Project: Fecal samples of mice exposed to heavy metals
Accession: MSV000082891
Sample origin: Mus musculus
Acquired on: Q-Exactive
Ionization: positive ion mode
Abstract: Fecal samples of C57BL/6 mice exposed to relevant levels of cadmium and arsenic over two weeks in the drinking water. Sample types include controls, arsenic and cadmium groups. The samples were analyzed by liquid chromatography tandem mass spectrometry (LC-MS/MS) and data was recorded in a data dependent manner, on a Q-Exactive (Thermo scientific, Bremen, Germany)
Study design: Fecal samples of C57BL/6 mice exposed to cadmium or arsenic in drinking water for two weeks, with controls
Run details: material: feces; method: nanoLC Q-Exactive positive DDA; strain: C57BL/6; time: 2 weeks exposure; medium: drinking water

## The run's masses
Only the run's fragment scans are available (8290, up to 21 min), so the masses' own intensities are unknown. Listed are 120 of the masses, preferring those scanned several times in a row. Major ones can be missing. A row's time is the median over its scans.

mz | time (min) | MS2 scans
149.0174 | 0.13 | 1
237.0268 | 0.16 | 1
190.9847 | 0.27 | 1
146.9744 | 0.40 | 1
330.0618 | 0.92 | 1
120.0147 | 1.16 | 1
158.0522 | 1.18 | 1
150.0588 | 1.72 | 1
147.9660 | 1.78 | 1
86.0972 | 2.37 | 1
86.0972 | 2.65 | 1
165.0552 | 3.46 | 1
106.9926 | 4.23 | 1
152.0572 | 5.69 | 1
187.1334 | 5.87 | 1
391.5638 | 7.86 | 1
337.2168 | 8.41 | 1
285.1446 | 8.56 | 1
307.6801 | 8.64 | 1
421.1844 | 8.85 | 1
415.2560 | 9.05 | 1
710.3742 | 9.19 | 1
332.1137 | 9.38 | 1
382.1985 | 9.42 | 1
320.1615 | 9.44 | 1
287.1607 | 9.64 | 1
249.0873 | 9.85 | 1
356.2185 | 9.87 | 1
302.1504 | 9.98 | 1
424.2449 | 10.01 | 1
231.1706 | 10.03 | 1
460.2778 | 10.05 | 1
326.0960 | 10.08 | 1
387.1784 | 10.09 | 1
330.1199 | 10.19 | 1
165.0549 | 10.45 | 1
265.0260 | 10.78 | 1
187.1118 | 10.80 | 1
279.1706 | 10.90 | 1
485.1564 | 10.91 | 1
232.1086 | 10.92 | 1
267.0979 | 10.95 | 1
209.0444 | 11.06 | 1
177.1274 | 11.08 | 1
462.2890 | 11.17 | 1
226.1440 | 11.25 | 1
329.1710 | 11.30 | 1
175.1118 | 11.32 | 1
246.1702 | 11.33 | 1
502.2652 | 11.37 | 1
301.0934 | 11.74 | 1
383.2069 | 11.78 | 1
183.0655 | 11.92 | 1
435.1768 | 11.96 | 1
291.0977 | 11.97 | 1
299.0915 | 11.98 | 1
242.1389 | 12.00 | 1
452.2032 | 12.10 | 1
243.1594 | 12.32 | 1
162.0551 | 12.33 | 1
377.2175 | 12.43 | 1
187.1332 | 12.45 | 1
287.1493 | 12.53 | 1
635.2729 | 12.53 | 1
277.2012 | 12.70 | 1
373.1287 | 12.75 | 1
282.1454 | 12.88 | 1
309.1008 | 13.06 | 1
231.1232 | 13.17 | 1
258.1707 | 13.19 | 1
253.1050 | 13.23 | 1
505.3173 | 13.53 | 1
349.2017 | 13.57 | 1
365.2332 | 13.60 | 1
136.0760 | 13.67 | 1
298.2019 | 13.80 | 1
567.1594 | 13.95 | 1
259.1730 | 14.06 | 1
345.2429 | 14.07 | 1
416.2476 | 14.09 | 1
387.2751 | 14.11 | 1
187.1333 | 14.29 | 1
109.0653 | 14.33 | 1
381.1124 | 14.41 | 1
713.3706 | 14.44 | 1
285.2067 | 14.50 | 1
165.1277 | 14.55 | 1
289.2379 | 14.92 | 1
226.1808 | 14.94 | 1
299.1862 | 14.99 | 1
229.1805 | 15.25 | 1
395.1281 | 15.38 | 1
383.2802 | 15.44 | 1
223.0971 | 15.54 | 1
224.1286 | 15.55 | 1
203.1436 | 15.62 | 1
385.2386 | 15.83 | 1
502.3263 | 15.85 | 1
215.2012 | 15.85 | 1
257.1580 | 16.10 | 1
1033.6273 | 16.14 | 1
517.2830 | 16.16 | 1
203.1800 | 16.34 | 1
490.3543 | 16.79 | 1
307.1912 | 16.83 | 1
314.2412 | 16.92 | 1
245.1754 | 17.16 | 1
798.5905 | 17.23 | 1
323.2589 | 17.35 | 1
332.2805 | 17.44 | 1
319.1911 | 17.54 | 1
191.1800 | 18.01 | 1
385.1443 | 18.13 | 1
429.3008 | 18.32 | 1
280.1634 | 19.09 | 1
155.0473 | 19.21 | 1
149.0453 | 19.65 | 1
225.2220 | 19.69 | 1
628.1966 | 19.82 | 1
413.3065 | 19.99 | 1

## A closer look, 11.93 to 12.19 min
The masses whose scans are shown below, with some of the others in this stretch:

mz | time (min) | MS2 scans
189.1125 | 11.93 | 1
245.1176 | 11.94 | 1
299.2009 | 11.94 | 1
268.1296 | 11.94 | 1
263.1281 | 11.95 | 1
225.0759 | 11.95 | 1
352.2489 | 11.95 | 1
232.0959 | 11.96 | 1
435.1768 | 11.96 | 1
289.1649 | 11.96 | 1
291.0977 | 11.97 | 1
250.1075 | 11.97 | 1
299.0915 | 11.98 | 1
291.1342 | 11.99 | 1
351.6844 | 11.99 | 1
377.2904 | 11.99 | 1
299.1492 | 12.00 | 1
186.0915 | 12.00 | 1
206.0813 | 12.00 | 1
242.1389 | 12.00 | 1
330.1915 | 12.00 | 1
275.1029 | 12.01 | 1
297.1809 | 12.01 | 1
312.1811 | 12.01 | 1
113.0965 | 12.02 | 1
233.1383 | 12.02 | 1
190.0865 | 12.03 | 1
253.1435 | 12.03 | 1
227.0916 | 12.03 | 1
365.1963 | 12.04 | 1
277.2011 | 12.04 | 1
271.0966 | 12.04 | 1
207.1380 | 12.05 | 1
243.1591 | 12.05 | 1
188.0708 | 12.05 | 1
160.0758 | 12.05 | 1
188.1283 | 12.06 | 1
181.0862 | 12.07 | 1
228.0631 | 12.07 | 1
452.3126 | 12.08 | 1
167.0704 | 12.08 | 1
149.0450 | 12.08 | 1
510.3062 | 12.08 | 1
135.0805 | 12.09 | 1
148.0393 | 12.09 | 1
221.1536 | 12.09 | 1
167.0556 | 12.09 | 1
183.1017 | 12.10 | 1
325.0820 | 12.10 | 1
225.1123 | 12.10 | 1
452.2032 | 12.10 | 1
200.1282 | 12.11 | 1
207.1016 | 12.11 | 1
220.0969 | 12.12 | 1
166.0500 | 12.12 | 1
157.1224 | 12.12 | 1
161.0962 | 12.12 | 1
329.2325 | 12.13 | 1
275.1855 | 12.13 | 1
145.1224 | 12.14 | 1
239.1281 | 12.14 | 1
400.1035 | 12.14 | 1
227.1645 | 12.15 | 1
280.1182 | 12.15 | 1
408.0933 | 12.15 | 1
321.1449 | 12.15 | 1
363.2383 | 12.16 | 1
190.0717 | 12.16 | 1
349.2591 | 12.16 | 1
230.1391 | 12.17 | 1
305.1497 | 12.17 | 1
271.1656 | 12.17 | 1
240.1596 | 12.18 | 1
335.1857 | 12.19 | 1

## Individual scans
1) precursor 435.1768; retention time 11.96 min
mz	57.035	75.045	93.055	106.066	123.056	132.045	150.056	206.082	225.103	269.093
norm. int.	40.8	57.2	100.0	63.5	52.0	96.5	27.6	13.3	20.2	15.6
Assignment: Likely formula C21H26N2O8 ([M+H]+, ion C21H27N2O8+).
Ranked candidates for C21H26N2O8 [M+H]+: O=C(Nc1ccc(Cc2ccc(NC(=O)OCC(O)CO)cc2)cc1)OCC(O)CO (in silico): 0.20; O=C(Nc1ccc(Cc2ccc(NC(=O)OC(CO)CO)cc2)cc1)OC(CO)CO: 0.03; not listed: 0.77
Peak formulas, by exact mass: 57.035: C3H5O+; 75.045: C3H7O2+; 93.055: C3H9O3+; 106.066: C7H8N+; 123.056: C6H7N2O+; 132.045: C8H6NO+; 150.056: C8H8NO2+; 206.082: C11H12NO3+; 225.103: C14H13N2O+; 269.093: C15H13N2O3+

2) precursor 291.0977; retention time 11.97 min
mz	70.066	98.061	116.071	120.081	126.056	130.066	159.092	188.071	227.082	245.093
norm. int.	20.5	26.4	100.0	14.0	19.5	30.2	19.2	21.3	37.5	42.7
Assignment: Likely Malonyltryptophan, O=C(O)CC(=O)NC(Cc1c[nH]c2ccccc12)C(=O)O or a close isomer (C14H14N2O5, [M+H]+).
Ranked candidates for C14H14N2O5 [M+H]+: Malonyltryptophan, O=C(O)CC(=O)NC(Cc1c[nH]c2ccccc12)C(=O)O: 0.14; not listed: 0.86
Peak formulas, by exact mass: 70.066: C4H8N+; 98.061: C5H8NO+; 116.071: C5H10NO2+; 120.081: C8H10N+; 126.056: C6H8NO2+; 130.066: C9H8N+; 159.092: C10H11N2+; 188.071: C11H10NO2+; 227.082: C13H11N2O2+ loss of CH2O2 + H2O; 245.093: C13H13N2O3+ loss of CH2O2

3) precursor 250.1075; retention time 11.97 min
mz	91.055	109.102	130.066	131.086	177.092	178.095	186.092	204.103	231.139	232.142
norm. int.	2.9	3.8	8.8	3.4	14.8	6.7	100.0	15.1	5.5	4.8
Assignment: Tentative composition C13H16NO4+.
Peak formulas, by exact mass: 130.066: C9H8N+; 177.092: C11H13O2+ loss of C2H3NO2; 186.092: C12H12NO+ loss of CH2O2 + H2O; 204.103: C12H14NO2+ loss of CH2O2

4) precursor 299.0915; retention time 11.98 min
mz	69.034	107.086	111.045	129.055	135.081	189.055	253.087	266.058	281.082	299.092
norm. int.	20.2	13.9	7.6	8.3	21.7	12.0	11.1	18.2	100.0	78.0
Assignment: Tentative composition C17H15O5+.
Peak formulas, by exact mass: 69.034: C4H5O+; 111.045: C6H7O2+; 129.055: C6H9O3+; 135.081: C9H11O+; 189.055: C11H9O3+; 253.087: C16H13O3+ loss of CH2O2; 266.058: C16H10O4+•; 281.082: C17H13O4+ loss of H2O; 299.092: precursor

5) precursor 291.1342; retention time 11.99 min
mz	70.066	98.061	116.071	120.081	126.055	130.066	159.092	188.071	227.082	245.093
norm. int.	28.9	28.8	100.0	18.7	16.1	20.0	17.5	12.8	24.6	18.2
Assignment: Tentative composition C15H19N2O4+. Another ion of the same compound would help confirm this.
Peak formulas, by exact mass: 70.066: C4H8N+; 98.061: C5H8NO+; 116.071: C5H10NO2+; 120.081: C8H10N+; 126.055: C6H8NO2+; 130.066: C9H8N+; 159.092: C10H11N2+; 188.071: C11H10NO2+; 227.082: C13H11N2O2+; 245.093: C13H13N2O3+ loss of C2H6O

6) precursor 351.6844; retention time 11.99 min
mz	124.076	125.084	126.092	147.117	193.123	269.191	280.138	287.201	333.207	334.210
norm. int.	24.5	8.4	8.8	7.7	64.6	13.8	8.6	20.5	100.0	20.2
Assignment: Low-mass fragments fit 147.117 C11H15+, 126.092 C7H12NO+.

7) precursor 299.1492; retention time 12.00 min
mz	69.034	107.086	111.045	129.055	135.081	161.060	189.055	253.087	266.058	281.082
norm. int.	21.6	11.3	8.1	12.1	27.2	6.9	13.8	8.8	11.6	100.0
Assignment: The ion is C15H23O6+. This scan alone may not settle the call.

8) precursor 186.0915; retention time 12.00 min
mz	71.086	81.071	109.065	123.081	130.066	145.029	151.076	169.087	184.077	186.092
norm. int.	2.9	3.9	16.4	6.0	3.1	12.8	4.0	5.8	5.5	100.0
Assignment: Low-mass fragments fit 130.066 C9H8N+, 109.065 C7H9O+, 81.071 C6H9+, 71.086 C5H11+.

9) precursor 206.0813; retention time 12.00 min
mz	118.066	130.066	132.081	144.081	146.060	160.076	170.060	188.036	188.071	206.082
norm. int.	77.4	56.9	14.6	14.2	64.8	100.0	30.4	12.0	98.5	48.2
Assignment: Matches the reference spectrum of Indolelactic acid. Formula C11H11NO3, ion [M+H]+, structure O=C(O)C(O)Cc1c[nH]c2ccccc12. (Organoheterocyclic compounds / Indoles and derivatives).
Peak formulas, by exact mass: 118.066: C8H8N+ loss of C3H4O3; 130.066: C9H8N+ indolylmethyl (quinolinium); 132.081: C9H10N+ loss of C2H2O3; 144.081: C10H10N+ loss of CH2O3; 146.060: C9H8NO+ loss of C2H4O2; 160.076: C10H10NO+ loss of CH2O2; 170.060: C11H8NO+ loss of 2 H2O; 188.071: C11H10NO2+ loss of H2O; 206.082: precursor

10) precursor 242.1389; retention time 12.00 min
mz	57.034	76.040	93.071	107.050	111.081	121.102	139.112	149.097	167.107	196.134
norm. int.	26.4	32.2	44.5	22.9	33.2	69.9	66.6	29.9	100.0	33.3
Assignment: The ion is C12H20NO4+. Likely class: Carboxylic acids and derivatives.
Peak formulas, by exact mass: 57.034: C3H5O+; 76.040: C2H6NO2+; 93.071: C7H9+; 107.050: C7H7O+; 111.081: C7H11O+; 121.102: C9H13+; 139.112: C9H15O+; 149.097: C10H13O+ loss of C2H7NO3; 167.107: C10H15O2+ loss of C2H5NO2; 196.134: C11H18NO2+ loss of CH2O2

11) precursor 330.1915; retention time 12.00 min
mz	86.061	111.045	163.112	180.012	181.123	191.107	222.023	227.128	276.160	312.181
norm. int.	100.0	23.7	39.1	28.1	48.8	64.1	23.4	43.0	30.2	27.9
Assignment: Likely formula C16H27NO6 ([M+H]+, ion C16H28NO6+). Likely class: Carboxylic acids and derivatives.
Peak formulas, by exact mass: 86.061: C4H8NO+; 111.045: C6H7O2+; 163.112: C11H15O+; 181.123: C11H17O2+; 227.128: C12H19O4+; 276.160: C16H22NO3+ loss of 3 H2O; 312.181: C16H26NO5+ loss of H2O

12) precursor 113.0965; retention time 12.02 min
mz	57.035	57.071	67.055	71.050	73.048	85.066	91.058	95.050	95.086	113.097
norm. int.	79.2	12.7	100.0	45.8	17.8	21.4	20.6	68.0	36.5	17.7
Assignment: The ion is C7H13O+.
Peak formulas, by exact mass: 57.035: C3H5O+ loss of C4H8; 57.071: C4H9+ loss of C3H4O; 67.055: C5H7+ loss of C2H6O; 71.050: C4H7O+ loss of C3H6; 85.066: C5H9O+ loss of C2H4; 95.086: C7H11+ loss of H2O; 113.097: precursor

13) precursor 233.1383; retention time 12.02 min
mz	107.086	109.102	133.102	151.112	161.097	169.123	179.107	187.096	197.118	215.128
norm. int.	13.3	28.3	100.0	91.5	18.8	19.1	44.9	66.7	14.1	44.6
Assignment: [M+H]+ of C11H20O5; a weak lead is 3-hydroxyundecanedioic acid, O=C(O)CCCCCCCC(O)CC(=O)O or something close to it.
Ranked candidates for C11H20O5 [M+H]+: 3-hydroxyundecanedioic acid, O=C(O)CCCCCCCC(O)CC(=O)O: 0.22; not listed: 0.78
Peak formulas, by exact mass: 107.086: C8H11+; 109.102: C8H13+; 133.102: C10H13+; 151.112: C10H15O+; 161.097: C11H13O+; 169.123: C10H17O2+ loss of CH2O2 + H2O; 179.107: C11H15O2+ loss of 3 H2O; 197.118: C11H17O3+ loss of 2 H2O; 215.128: C11H19O4+ loss of H2O

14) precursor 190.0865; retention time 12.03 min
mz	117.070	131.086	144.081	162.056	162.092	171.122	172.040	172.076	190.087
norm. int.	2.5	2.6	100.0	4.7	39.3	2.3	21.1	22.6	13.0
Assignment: [M+H]+ of C11H11NO2; a weak lead is 2-hydroxy-1-(1H-indol-3-yl)propan-1-one, CC(O)C(=O)c1c[nH]c2ccccc12 or something close to it.
Ranked candidates for C11H11NO2 [M+H]+: 2-hydroxy-1-(1H-indol-3-yl)propan-1-one, CC(O)C(=O)c1c[nH]c2ccccc12: 0.29; not listed: 0.71
Peak formulas, by exact mass: 144.081: C10H10N+ loss of CH2O2; 162.056: C9H8NO2+ loss of C2H4; 162.092: C10H12NO+ loss of CO; 172.076: C11H10NO+ loss of H2O; 190.087: precursor

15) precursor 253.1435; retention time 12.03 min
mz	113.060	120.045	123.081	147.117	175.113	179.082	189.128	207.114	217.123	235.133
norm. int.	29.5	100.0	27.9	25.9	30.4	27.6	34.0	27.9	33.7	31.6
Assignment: The ion is C14H21O4+.
Peak formulas, by exact mass: 113.060: C6H9O2+; 123.081: C8H11O+; 147.117: C11H15+; 175.113: C12H15O+ loss of C2H6O3; 189.128: C13H17O+ loss of CH2O2 + H2O; 217.123: C14H17O2+ loss of 2 H2O

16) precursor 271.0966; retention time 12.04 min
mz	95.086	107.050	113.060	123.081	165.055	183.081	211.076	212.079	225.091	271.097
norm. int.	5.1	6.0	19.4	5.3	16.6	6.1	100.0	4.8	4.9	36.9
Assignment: Tentative composition C16H15O4+.
Peak formulas, by exact mass: 107.050: C7H7O+; 113.060: C6H9O2+; 123.081: C8H11O+; 165.055: C9H9O3+; 183.081: C13H11O+ loss of C3H4O3; 211.076: C14H11O2+ loss of C2H4O2; 271.097: precursor

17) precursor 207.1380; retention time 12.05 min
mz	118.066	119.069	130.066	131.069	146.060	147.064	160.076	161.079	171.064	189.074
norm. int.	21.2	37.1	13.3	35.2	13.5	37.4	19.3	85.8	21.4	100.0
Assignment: Tentative composition C13H19O2+. This scan alone may not settle the call. Some main peaks are unassigned, so the spectrum may be mixed.

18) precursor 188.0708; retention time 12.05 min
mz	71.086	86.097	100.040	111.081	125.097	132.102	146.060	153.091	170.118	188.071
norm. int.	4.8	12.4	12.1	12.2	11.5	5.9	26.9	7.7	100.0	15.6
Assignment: Elutes with scan 9, and together they fit one molecule, C11H11NO3, as [M+H]+ there and [M+H-H2O]+ here. So this ion is probably C11H10NO2+.

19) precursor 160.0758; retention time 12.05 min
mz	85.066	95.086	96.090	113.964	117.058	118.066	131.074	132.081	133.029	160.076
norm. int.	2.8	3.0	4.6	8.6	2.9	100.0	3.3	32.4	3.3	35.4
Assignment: The ion is C10H10NO+. Likely class: Indoles and derivatives. Possibly formed in the source.
Peak formulas, by exact mass: 118.066: C8H8N+ loss of C2H2O; 132.081: C9H10N+ loss of CO; 160.076: precursor

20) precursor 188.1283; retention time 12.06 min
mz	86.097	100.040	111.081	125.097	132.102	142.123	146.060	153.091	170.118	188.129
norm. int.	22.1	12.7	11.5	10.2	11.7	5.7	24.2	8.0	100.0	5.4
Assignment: Likely formula C9H17NO3 ([M+H]+, ion C9H18NO3+). Likely class: Fatty Acyls.
Ranked candidates for C9H17NO3 [M+H]+: 4-oxo-4-(pentylamino)butanoic acid, CCCCCNC(=O)CCC(=O)O: 0.41; not listed: 0.59
Peak formulas, by exact mass: 86.097: C5H12N+; 100.040: C4H6NO2+ loss of C5H12O; 111.081: C7H11O+ loss of C2H7NO2; 125.097: C8H13O+ loss of CH5NO2; 132.102: C6H14NO2+ loss of C3H4O; 142.123: C8H16NO+ loss of CH2O2; 153.091: C9H13O2+ loss of H2O + NH3; 170.118: C9H16NO2+ loss of H2O; 188.129: precursor

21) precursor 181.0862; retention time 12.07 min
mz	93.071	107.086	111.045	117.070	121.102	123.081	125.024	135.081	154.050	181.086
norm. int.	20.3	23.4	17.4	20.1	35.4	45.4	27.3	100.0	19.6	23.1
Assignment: The ion is C10H13O3+.
Peak formulas, by exact mass: 93.071: C7H9+ loss of C3H4O3; 107.086: C8H11+ loss of C2H2O3; 111.045: C6H7O2+ loss of C4H6O; 117.070: C9H9+ loss of CH2O2 + H2O; 123.081: C8H11O+ loss of C2H2O2; 125.024: C6H5O3+ loss of C4H8; 135.081: C9H11O+ loss of CH2O2; 181.086: precursor

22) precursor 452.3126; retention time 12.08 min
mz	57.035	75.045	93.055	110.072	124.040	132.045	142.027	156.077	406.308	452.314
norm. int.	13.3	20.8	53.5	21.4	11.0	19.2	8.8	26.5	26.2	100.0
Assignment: Likely formula C24H41N3O5 ([M+H]+, ion C24H42N3O5+).
Ranked candidates for C24H41N3O5 [M+H]+: O=C(O)CCCCCCCCCCCCCCCCC(=O)NC(Cc1cnc[nH]1)C(=O)O (in silico): 0.13; O=C(CCCCCCCC1OC1CCCCCCCCO)NC(Cc1cnc[nH]1)C(=O)O (in silico): 0.04; not listed: 0.83
Peak formulas, by exact mass: 57.035: C3H5O+; 75.045: C3H7O2+; 93.055: C3H9O3+; 110.072: C5H8N3+; 124.040: C6H6NO2+; 132.045: C8H6NO+; 142.027: C6H6O4+•; 156.077: C6H10N3O2+; 406.308: C23H40N3O3+ loss of CH2O2; 452.314: precursor

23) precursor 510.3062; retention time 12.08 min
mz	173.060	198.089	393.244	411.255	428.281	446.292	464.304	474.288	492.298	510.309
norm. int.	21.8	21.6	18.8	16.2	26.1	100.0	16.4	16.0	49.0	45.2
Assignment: Formula only (level 4): ion C27H44NO8+; adduct uncertain.
Peak formulas, by exact mass: 173.060: C11H9O2+; 198.089: C10H14O4+•; 393.244: C26H33O3+; 411.255: C26H35O4+; 428.281: C26H38NO4+; 446.292: C26H40NO5+ loss of CH2O2 + H2O; 464.304: C26H42NO6+ loss of CH2O2; 474.288: C27H40NO6+ loss of 2 H2O; 492.298: C27H42NO7+ loss of H2O; 510.309: precursor

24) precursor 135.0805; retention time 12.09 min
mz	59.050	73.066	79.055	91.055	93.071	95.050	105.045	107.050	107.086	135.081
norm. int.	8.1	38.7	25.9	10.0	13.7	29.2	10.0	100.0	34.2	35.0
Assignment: The ion is C9H11O+.
Peak formulas, by exact mass: 59.050: C3H7O+ loss of C6H4; 79.055: C6H7+ loss of C3H4O; 91.055: C7H7+ loss of C2H4O; 93.071: C7H9+ loss of C2H2O; 95.050: C6H7O+ loss of C3H4; 107.050: C7H7O+ loss of C2H4; 107.086: C8H11+ loss of CO; 135.081: precursor

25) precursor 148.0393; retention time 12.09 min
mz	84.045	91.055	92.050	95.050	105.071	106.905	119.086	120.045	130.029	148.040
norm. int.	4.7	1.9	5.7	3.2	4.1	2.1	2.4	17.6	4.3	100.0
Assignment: The ion is C8H6NO2+.
Peak formulas, by exact mass: 92.050: C6H6N+ loss of C2O2; 120.045: C7H6NO+ loss of CO; 148.040: precursor

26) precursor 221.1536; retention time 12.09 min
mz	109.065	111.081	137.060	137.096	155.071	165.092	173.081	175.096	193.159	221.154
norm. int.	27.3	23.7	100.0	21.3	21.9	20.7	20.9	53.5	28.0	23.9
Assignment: The ion is C14H21O2+.
Peak formulas, by exact mass: 109.065: C7H9O+; 111.081: C7H11O+; 137.060: C8H9O2+ loss of C6H12; 137.096: C9H13O+ loss of C5H8O; 165.092: C10H13O2+ loss of C4H8; 193.159: C13H21O+ loss of CO; 221.154: precursor

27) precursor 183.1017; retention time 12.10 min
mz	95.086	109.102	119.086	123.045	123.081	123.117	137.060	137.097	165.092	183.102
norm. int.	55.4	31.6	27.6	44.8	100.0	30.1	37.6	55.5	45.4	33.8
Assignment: The ion is C10H15O3+.
Peak formulas, by exact mass: 95.086: C7H11+ loss of C3H4O3; 109.102: C8H13+ loss of C2H2O3; 119.086: C9H11+ loss of CH2O2 + H2O; 123.045: C7H7O2+ loss of C3H8O; 123.081: C8H11O+ loss of C2H4O2; 137.060: C8H9O2+ loss of C2H6O; 137.097: C9H13O+ loss of CH2O2; 165.092: C10H13O2+ loss of H2O; 183.102: precursor

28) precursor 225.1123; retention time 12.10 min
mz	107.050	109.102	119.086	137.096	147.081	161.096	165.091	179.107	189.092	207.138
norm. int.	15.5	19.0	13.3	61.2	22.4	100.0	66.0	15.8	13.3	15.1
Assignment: Level 3: related to the [M+H]+ ion of Hydroxyphenyllactic acid, O=C(O)C(O)Cc1ccc(O)cc1, with +C3H6 (+42.0470 Da). So [M+H]+ of C12H16O4. The link is tentative.
Peak formulas, by exact mass: 107.050: C7H7O+; 109.102: C8H13+; 137.096: C9H13O+ loss of C3H4O3; 147.081: C10H11O+ loss of C2H6O3; 161.096: C11H13O+ loss of CH2O2 + H2O; 165.091: C10H13O2+ loss of C2H4O2; 179.107: C11H15O2+ loss of CH2O2; 189.092: C12H13O2+ loss of 2 H2O

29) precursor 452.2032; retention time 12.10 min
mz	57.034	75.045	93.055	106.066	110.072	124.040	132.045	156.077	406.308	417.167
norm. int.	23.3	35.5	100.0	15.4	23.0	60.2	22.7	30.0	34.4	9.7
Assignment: Low-mass fragments fit 156.077 C6H10N3O2+, 110.072 C5H8N3+, 106.066 C7H8N+, 93.055 C3H9O3+, 75.045 C3H7O2+, 57.034 C3H5O+. Formula candidates: C21H30N3O8+, score 0.21.

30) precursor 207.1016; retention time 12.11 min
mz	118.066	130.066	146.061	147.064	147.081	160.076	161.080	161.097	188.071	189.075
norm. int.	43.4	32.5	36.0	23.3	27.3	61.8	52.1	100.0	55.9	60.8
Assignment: The ion is C12H15O3+. This scan alone may not settle the call. Some main peaks are unassigned, so the spectrum may be mixed.

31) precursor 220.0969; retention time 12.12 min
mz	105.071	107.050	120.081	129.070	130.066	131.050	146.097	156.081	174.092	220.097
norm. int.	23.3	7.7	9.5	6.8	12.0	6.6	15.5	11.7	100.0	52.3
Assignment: The ion is C12H14NO3+. Likely class: Carboxylic acids and derivatives.
Peak formulas, by exact mass: 105.071: C8H9+; 107.050: C7H7O+; 120.081: C8H10N+; 129.070: C10H9+ loss of C2H5NO3; 130.066: C9H8N+ loss of C3H6O3; 131.050: C9H7O+ loss of C3H7NO2; 146.097: C10H12N+ loss of C2H2O3; 156.081: C11H10N+ loss of CH2O2 + H2O; 174.092: C11H12NO+ loss of CH2O2; 220.097: precursor

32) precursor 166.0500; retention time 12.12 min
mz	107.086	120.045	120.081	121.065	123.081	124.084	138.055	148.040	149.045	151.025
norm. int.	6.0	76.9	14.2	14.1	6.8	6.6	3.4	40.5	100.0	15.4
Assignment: Likely formula C8H7NO3 ([M+H]+, ion C8H8NO3+). Some main peaks are unassigned, so the spectrum may be mixed.

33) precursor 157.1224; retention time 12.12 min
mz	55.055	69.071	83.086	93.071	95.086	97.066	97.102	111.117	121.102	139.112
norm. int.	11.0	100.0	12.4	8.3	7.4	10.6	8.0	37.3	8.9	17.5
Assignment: Likely formula C9H16O2 ([M+H]+, ion C9H17O2+). Likely class: Lactones.
Ranked candidates for C9H16O2 [M+H]+: Delta-nonalactone, CCCCC1CCCC(=O)O1: 0.05; 5-butan-2-yl-3-methyloxolan-2-one, CCC(C)C1CC(C)C(=O)O1: 0.04; 3-methyl-6-propyloxan-2-one, CCCC1CCC(C)C(=O)O1: 0.04; 7-ethyl-3-methyloxepan-2-one, CCC1CCCC(C)C(=O)O1: 0.04; not listed: 0.83
Peak formulas, by exact mass: 55.055: C4H7+; 69.071: C5H9+ loss of C4H8O2; 83.086: C6H11+ loss of C3H6O2; 93.071: C7H9+; 95.086: C7H11+ loss of C2H6O2; 97.066: C6H9O+ loss of C3H8O; 97.102: C7H13+ loss of C2H4O2; 111.117: C8H15+ loss of CH2O2; 121.102: C9H13+ loss of 2 H2O; 139.112: C9H15O+ loss of H2O

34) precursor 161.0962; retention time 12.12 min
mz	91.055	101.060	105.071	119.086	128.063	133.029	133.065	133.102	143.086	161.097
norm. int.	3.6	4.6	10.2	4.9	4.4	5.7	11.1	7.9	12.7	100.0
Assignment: Tentative composition C11H13O+.
Peak formulas, by exact mass: 91.055: C7H7+ loss of C4H6O; 105.071: C8H9+ loss of C3H4O; 119.086: C9H11+ loss of C2H2O; 128.063: C10H8+•; 133.065: C9H9O+ loss of C2H4; 133.102: C10H13+ loss of CO; 143.086: C11H11+ loss of H2O; 161.097: precursor

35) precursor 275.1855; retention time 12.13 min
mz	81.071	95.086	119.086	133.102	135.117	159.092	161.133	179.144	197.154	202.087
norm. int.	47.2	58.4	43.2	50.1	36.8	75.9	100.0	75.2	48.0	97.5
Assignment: Likely formula C14H26O5 ([M+H]+, ion C14H27O5+).
Peak formulas, by exact mass: 81.071: C6H9+; 95.086: C7H11+; 119.086: C9H11+; 133.102: C10H13+; 135.117: C10H15+; 161.133: C12H17+; 179.144: C12H19O+; 197.154: C12H21O2+ loss of C2H6O3

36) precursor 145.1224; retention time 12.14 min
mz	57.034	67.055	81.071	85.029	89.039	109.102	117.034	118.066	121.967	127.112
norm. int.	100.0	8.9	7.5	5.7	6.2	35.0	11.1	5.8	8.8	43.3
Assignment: Likely formula C8H16O2 ([M+H]+, ion C8H17O2+).
Ranked candidates for C8H16O2 [M+H]+: 6-hydroxy-6-methylheptan-3-one, CCC(=O)CCC(C)(C)O: 0.11; not listed: 0.89
Peak formulas, by exact mass: 57.034: C3H5O+ loss of C5H12O; 67.055: C5H7+; 81.071: C6H9+; 109.102: C8H13+ loss of 2 H2O; 127.112: C8H15O+ loss of H2O

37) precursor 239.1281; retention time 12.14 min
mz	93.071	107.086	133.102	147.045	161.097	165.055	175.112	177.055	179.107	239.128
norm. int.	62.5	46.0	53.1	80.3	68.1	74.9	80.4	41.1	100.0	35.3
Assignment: Likely formula C13H18O4 ([M+H]+, ion C13H19O4+).
Peak formulas, by exact mass: 93.071: C7H9+; 107.086: C8H11+; 133.102: C10H13+; 161.097: C11H13O+ loss of C2H6O3; 165.055: C9H9O3+ loss of C4H10O; 175.112: C12H15O+ loss of CH2O2 + H2O; 177.055: C10H9O3+; 179.107: C11H15O2+ loss of C2H4O2; 239.128: precursor

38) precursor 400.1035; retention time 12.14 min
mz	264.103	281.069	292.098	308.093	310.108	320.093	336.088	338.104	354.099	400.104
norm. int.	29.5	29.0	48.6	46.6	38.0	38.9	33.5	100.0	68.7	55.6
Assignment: The ion is C20H18NO8+.
Peak formulas, by exact mass: 264.103: C17H14NO2+; 281.069: C16H11NO4+•; 292.098: C18H14NO3+; 308.093: C18H14NO4+ loss of C2H4O4; 310.108: C18H16NO4+ loss of C2H2O4; 320.093: C19H14NO4+ loss of CH4O4; 336.088: C19H14NO5+ loss of CH2O2 + H2O; 338.104: C19H16NO5+ loss of CH2O3; 354.099: C19H16NO6+ loss of CH2O2; 400.104: precursor

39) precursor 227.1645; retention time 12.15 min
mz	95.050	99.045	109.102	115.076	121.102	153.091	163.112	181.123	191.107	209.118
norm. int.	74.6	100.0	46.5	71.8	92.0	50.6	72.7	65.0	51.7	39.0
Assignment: Likely formula C13H22O3 ([M+H]+, ion C13H23O3+).
Peak formulas, by exact mass: 95.050: C6H7O+; 99.045: C5H7O2+; 109.102: C8H13+; 115.076: C6H11O2+; 121.102: C9H13+; 153.091: C9H13O2+ loss of C4H10O; 163.112: C11H15O+; 181.123: C11H17O2+ loss of C2H6O

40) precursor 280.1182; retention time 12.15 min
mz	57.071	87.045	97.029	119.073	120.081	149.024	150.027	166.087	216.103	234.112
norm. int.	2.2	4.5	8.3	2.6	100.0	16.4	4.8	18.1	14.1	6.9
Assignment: Likely formula C14H17NO5 ([M+H]+, ion C14H18NO5+).
Peak formulas, by exact mass: 87.045: C4H7O2+; 97.029: C5H5O2+; 120.081: C8H10N+; 149.024: C8H5O3+; 166.087: C9H12NO2+; 216.103: C13H14NO2+ loss of CH2O2 + H2O

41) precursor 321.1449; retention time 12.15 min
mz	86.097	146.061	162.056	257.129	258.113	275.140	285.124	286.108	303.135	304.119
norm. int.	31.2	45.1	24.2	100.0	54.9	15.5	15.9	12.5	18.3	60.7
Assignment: Likely formula C16H20N2O5 ([M+H]+, ion C16H21N2O5+). This scan alone may not settle the call.
Peak formulas, by exact mass: 86.097: C5H12N+; 146.061: C9H8NO+; 162.056: C9H8NO2+; 257.129: C15H17N2O2+ loss of CH2O2 + H2O; 258.113: C15H16NO3+ loss of CH5NO2; 275.140: C15H19N2O3+ loss of CH2O2; 285.124: C16H17N2O3+ loss of 2 H2O; 286.108: C16H16NO4+ loss of H2O + NH3; 303.135: C16H19N2O4+ loss of H2O; 304.119: C16H18NO5+ loss of NH3

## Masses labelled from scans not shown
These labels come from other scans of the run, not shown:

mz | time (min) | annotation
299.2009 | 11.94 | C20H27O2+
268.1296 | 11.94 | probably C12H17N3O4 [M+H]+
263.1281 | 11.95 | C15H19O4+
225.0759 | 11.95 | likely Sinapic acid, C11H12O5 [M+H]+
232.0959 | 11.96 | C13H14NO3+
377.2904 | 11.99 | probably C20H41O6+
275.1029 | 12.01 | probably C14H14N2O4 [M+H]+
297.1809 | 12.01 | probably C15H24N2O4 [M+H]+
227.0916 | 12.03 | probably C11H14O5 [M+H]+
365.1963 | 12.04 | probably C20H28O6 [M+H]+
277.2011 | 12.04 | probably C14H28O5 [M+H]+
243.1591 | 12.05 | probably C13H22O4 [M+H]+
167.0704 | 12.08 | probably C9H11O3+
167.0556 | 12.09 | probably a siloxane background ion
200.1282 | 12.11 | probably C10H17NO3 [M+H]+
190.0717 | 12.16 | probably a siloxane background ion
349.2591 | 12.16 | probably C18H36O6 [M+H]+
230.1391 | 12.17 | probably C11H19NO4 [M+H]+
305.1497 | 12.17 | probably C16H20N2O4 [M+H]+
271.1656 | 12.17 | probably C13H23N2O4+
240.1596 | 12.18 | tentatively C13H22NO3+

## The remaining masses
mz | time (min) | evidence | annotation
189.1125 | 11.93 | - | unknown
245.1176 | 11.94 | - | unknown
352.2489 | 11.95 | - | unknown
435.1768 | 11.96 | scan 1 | probably C21H26N2O8 [M+H]+
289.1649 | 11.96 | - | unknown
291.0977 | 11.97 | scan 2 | likely Malonyltryptophan or an isomer, C14H14N2O5 [M+H]+
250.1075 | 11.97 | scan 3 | tentatively C13H16NO4+
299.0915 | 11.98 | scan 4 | tentatively C17H15O5+
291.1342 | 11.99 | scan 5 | tentatively C15H19N2O4+
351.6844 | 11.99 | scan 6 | unknown
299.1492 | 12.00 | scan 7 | probably C15H23O6+
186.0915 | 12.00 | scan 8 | unknown
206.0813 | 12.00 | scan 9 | putatively Indolelactic acid, C11H11NO3 [M+H]+
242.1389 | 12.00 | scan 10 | C12H20NO4+
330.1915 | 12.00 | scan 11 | probably C16H27NO6 [M+H]+
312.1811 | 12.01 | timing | probably [M+H-H2O]+ of the molecule that gives 330.1915 (C16H27NO6)
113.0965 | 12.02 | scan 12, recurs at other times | C7H13O+ (perhaps background, or a peak's tail)
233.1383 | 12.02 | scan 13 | tentatively 3-hydroxyundecanedioic acid or an isomer, C11H20O5 [M+H]+
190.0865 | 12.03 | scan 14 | tentatively 2-hydroxy-1-(1H-indol-3-yl)propan-1-one or an isomer, C11H11NO2 [M+H]+
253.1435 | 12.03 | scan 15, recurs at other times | C14H21O4+ (perhaps background, or a peak's tail)
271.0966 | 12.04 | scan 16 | tentatively C16H15O4+
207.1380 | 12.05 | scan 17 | tentatively C13H19O2+ (the spectrum may be mixed)
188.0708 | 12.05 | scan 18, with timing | probably [M+H-H2O]+ of the molecule that gives 206.0813 (putatively Indolelactic acid)
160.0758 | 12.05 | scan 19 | C10H10NO+
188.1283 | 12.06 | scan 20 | probably C9H17NO3 [M+H]+
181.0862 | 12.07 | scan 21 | C10H13O3+
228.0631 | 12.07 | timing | probably [M+Na]+ of the molecule that gives 206.0813 (putatively Indolelactic acid)
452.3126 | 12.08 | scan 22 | probably C24H41N3O5 [M+H]+
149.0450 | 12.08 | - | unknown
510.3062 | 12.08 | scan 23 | C27H44NO8+
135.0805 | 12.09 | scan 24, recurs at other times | C9H11O+ (perhaps background, or a peak's tail)
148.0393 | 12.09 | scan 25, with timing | probably [M+H-H2O]+ of the molecule that gives 166.0500 (C8H7NO3)
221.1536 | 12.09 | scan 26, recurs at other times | C14H21O2+ (perhaps background, or a peak's tail)
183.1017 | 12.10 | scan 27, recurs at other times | C10H15O3+ (perhaps background, or a peak's tail)
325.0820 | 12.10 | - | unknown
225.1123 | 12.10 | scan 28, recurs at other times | probably C12H16O4 [M+H]+ (perhaps background, or a peak's tail)
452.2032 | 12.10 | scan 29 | unknown
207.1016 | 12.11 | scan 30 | probably C12H15O3+ (the spectrum may be mixed)
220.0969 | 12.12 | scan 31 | C12H14NO3+
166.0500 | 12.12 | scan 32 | probably C8H7NO3 [M+H]+ (the spectrum may be mixed)
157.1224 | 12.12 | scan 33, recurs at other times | probably C9H16O2 [M+H]+ (perhaps background, or a peak's tail)
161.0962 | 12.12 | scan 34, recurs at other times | tentatively C11H13O+ (perhaps background, or a peak's tail)
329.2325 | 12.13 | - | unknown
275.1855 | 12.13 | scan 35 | probably C14H26O5 [M+H]+
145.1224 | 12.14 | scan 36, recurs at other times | probably C8H16O2 [M+H]+ (perhaps background, or a peak's tail)
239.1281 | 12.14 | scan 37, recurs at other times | probably C13H18O4 [M+H]+ (perhaps background, or a peak's tail)
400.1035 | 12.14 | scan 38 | C20H18NO8+
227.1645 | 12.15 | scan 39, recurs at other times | probably C13H22O3 [M+H]+ (perhaps background, or a peak's tail)
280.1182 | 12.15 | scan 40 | probably C14H17NO5 [M+H]+
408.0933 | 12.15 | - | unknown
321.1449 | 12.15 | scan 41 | probably C16H20N2O5 [M+H]+
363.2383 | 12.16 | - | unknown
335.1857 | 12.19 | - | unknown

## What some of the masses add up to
- At 12.00 min, 3 masses probably come from one molecule, putatively Indolelactic acid (C11H11NO3): 206.0813 [M+H]+, 228.0631 [M+Na]+ and 188.0708 [M+H-H2O]+.
- At 12.00 min, 2 masses probably come from one molecule, C16H27NO6: 330.1915 [M+H]+ and 312.1811 [M+H-H2O]+.
- At 12.12 min, 2 masses probably come from one molecule, C8H7NO3: 166.0500 [M+H]+ and 148.0393 [M+H-H2O]+.